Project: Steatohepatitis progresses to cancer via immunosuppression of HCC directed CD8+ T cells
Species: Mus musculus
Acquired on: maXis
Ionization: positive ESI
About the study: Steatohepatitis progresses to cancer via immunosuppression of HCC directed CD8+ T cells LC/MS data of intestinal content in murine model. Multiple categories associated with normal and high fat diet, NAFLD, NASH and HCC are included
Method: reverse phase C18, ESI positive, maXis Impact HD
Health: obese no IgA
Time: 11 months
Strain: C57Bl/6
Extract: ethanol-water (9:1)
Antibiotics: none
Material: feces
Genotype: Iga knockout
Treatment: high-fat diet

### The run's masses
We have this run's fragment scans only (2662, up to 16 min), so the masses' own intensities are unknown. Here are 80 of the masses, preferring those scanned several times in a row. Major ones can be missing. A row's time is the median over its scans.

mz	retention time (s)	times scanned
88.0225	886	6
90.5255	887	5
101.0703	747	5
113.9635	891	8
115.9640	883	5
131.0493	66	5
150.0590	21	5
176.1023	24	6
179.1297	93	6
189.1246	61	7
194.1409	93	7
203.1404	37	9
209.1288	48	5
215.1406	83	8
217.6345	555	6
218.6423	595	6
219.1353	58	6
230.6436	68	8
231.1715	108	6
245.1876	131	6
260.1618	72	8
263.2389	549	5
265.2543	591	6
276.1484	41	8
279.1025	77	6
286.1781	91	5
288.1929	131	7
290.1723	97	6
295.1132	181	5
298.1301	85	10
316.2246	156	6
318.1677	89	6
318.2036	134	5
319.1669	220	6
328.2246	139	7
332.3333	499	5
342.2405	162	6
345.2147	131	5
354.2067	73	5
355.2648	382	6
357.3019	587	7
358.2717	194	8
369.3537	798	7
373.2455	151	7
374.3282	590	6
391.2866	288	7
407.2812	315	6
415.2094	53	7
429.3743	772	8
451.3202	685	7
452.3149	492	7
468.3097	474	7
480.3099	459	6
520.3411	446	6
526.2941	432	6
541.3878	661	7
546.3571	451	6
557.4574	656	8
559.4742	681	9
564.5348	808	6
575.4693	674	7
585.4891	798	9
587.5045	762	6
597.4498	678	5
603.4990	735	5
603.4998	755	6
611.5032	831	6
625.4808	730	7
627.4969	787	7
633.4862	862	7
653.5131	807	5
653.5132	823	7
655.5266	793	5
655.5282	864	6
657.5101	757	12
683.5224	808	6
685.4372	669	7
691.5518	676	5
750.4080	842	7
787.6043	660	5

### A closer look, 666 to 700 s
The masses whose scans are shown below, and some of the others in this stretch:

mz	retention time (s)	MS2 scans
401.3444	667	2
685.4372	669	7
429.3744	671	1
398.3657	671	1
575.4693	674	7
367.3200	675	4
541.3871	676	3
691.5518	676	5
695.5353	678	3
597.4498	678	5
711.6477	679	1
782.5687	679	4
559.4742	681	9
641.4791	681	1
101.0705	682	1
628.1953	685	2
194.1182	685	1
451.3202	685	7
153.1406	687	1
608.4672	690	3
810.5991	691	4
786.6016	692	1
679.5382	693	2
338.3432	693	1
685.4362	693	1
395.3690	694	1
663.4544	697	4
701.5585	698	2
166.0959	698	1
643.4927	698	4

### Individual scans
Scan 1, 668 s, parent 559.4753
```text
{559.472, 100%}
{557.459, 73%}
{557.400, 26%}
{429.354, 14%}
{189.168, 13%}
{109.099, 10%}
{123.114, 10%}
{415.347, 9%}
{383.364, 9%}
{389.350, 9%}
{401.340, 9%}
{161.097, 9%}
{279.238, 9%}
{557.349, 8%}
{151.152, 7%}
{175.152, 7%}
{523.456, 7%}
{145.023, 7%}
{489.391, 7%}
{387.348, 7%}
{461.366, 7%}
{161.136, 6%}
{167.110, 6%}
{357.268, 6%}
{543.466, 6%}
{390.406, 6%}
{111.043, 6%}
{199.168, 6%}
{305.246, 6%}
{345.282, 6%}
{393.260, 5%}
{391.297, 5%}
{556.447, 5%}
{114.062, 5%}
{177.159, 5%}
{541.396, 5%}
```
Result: Tentative composition C36H63O4+.

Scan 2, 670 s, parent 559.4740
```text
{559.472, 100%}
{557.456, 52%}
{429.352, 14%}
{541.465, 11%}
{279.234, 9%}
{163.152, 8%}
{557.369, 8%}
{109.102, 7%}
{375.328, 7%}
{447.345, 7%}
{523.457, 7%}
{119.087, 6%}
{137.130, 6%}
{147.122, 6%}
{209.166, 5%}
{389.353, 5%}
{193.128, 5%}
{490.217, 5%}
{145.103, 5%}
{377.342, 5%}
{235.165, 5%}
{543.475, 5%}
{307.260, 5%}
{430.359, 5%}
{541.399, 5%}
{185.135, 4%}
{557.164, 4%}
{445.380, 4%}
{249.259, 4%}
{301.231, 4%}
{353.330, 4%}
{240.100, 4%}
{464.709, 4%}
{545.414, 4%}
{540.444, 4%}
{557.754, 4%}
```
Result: Tentative composition C36H63O4+.

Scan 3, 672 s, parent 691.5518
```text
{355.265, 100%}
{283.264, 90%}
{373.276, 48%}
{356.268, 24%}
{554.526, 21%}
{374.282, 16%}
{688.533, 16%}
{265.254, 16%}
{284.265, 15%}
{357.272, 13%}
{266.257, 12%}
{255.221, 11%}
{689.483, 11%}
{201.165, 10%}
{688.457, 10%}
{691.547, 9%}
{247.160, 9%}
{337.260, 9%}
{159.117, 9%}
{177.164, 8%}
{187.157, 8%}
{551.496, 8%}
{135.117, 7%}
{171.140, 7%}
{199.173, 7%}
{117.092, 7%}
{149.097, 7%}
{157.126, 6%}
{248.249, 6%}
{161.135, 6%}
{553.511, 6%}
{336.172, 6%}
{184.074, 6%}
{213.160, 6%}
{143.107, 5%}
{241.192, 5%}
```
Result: Tentative composition C42H75O7+.
Assigned peaks: 135.117 = C10H15+; 143.107 = C8H15O2+; 149.097 = C10H13O+; 159.117 = C12H15+; 177.164 = C13H21+; 201.165 = C15H21+; 265.254 = C18H33O+; 283.264 = C18H35O2+; 337.260 = C17H37O6+; 355.265 = C24H35O2+; 373.276 = C24H37O3+; 691.547 = precursor

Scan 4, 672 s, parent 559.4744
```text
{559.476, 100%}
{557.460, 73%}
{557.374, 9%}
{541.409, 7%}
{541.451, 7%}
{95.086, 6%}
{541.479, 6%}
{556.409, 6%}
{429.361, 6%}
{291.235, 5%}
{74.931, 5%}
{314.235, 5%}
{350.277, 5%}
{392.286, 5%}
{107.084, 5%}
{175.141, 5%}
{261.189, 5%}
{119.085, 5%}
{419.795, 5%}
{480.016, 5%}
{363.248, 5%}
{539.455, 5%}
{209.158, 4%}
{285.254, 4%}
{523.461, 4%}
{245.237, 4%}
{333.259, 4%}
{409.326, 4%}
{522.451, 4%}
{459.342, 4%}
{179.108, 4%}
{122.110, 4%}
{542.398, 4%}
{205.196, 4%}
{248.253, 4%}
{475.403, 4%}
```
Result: Tentative composition C36H63O4+.

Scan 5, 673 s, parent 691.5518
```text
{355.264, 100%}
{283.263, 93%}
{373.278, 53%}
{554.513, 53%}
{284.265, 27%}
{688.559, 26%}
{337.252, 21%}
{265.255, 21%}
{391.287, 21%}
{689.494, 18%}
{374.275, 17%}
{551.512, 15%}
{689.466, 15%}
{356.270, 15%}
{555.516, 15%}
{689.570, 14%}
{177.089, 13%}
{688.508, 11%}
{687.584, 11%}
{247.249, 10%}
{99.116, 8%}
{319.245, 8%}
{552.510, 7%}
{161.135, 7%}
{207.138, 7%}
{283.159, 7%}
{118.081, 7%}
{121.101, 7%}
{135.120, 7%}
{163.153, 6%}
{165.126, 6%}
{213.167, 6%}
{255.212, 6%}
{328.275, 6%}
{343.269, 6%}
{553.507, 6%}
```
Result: Tentative composition C42H75O7+.

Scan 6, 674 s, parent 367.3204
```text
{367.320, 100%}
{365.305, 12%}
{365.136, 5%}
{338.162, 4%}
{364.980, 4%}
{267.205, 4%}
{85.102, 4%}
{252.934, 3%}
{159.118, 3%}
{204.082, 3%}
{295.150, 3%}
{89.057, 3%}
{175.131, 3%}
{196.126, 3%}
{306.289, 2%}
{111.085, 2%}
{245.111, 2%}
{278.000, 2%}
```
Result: Tentative composition C21H44NaO3+. A better scan would help confirm this.

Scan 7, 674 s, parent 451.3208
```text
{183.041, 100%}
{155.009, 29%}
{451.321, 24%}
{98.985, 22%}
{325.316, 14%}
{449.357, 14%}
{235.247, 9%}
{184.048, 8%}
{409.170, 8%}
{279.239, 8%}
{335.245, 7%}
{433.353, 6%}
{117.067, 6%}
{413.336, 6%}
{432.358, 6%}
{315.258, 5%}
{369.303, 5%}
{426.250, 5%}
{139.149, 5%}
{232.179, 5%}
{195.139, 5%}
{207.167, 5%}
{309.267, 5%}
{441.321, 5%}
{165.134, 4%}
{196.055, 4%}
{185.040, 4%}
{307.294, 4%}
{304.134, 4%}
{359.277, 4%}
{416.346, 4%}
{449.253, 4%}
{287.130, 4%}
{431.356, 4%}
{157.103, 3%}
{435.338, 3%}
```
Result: Tentative composition C23H48O6P+. A better scan would help confirm this.
Assigned peaks: 98.985 = H4O4P+; 139.149 = C10H19+; 183.041 = C5H12O5P+; 195.139 = C12H19O2+; 451.321 = precursor

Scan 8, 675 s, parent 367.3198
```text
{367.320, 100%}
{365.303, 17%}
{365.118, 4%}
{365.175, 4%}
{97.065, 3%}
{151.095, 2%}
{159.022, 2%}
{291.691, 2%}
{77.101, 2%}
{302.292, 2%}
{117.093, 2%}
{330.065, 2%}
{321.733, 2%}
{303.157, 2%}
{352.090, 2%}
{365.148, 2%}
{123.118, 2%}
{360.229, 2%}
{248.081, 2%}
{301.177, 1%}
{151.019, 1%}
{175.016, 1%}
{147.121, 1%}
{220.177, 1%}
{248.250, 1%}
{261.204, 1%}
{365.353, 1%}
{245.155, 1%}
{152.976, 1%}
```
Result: Tentative composition C21H44NaO3+. A better scan would help confirm this.

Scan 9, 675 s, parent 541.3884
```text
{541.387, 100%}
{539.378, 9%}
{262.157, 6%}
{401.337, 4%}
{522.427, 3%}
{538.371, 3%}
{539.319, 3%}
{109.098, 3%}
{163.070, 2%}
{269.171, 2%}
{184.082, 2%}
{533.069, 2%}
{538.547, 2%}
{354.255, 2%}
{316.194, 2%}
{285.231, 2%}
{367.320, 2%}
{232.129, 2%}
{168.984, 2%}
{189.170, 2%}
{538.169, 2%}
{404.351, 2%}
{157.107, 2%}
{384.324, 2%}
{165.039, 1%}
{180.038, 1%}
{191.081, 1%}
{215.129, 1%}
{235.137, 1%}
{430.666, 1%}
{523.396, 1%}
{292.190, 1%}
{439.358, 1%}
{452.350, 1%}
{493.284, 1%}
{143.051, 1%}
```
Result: Tentative composition C34H53O5+. A better scan would help confirm this.

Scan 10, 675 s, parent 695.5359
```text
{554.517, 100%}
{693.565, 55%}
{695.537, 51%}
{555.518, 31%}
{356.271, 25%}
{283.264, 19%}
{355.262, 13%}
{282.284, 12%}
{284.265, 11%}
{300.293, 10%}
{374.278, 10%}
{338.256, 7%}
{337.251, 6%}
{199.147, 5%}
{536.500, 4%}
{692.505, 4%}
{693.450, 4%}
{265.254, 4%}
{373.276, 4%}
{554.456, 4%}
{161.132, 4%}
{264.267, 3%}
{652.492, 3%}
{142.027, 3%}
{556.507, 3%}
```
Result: Likely inorganic or metal-containing ion.

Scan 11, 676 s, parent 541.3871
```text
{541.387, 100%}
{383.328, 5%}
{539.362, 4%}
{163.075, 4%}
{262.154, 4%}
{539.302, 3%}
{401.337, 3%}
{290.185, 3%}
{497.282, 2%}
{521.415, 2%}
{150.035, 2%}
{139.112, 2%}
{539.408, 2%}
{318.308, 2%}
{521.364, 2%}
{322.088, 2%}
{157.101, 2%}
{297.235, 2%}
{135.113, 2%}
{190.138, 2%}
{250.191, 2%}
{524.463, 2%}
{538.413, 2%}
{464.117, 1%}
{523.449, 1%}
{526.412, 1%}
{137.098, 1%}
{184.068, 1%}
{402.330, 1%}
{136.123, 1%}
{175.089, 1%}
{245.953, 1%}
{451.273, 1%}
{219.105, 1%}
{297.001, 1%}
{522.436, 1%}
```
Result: Tentative composition C34H53O5+. A better scan would help confirm this.

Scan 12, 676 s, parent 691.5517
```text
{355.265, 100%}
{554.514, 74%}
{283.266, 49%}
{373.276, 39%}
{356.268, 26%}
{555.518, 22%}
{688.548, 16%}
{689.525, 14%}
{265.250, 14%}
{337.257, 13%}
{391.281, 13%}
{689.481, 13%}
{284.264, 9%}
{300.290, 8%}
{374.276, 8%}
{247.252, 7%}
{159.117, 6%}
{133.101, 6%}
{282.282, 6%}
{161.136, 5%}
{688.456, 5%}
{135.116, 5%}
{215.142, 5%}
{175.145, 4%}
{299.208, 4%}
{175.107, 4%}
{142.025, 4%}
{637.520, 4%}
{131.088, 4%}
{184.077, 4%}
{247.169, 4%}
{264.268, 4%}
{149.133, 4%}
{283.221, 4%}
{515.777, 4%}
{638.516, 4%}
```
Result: Tentative composition C42H75O7+.

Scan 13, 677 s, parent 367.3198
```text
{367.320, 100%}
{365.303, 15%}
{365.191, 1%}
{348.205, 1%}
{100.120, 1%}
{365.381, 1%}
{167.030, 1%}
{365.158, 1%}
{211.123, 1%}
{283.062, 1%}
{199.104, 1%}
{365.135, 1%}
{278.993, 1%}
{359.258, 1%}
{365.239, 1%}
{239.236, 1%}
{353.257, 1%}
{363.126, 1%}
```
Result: Tentative composition C21H44NaO3+. A better scan would help confirm this.

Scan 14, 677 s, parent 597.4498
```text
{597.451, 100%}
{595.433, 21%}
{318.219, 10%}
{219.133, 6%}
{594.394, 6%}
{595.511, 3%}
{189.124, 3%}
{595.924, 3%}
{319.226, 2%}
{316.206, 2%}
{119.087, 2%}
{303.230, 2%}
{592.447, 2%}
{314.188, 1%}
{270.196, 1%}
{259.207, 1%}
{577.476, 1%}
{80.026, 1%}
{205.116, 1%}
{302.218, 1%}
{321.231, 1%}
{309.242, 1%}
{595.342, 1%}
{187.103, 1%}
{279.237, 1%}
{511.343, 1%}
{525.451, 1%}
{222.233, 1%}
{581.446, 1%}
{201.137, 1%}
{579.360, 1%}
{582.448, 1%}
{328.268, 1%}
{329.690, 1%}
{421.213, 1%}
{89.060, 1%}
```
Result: Tentative composition C38H61O5+. A better scan would help confirm this.

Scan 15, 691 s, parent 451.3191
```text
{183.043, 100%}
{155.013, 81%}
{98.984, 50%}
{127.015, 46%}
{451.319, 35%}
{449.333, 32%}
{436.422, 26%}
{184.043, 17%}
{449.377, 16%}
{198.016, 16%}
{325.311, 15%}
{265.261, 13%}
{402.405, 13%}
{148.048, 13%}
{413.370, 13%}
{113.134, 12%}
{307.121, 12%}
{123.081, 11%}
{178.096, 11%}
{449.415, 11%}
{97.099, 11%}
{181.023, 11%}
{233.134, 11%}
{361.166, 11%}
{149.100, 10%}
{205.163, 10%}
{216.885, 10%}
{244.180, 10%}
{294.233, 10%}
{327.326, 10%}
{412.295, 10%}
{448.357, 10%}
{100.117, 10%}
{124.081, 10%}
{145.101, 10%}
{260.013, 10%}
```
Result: Tentative composition C23H48O6P+. A better scan would help confirm this.

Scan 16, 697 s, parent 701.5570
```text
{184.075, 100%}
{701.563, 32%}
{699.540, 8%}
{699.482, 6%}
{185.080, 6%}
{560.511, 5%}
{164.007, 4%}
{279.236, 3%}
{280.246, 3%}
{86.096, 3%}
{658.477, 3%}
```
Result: Lipid SM 34:2;O2 (C39H77N2O6P, [M+H]+); chains and positions are not fixed. A better scan would help confirm this.
Assigned peaks: 184.075 = C12H10NO+; 701.563 = precursor

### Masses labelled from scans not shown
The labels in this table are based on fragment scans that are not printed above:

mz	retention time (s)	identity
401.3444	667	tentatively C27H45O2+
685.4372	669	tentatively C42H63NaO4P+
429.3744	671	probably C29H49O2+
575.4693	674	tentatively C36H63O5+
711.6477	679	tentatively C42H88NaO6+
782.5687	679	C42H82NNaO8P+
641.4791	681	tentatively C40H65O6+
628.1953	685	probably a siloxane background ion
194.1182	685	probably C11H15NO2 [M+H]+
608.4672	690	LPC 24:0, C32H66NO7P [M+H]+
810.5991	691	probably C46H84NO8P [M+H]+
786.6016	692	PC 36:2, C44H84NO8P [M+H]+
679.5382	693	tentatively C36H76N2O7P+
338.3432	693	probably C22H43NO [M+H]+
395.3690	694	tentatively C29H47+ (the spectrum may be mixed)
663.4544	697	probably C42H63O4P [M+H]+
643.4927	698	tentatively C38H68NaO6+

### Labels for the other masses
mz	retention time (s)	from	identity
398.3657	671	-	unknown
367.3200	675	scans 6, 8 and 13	tentatively C21H44NaO3+
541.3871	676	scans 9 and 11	tentatively C34H53O5+
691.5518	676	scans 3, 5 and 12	tentatively C42H75O7+
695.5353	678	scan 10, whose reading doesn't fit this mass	unknown
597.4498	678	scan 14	tentatively C38H61O5+
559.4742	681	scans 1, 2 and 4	tentatively C36H63O4+
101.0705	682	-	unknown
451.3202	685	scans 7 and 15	tentatively C23H48O6P+
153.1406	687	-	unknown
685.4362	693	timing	probably [M+Na]+ of the molecule that gives 663.4544 (C42H63O4P)
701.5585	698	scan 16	likely SM 34:2;O2, C39H77N2O6P [M+H]+
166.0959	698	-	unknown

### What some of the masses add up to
- At 697 s, 2 masses probably come from one molecule, C42H63O4P: 663.4544 [M+H]+ and 685.4362 [M+Na]+.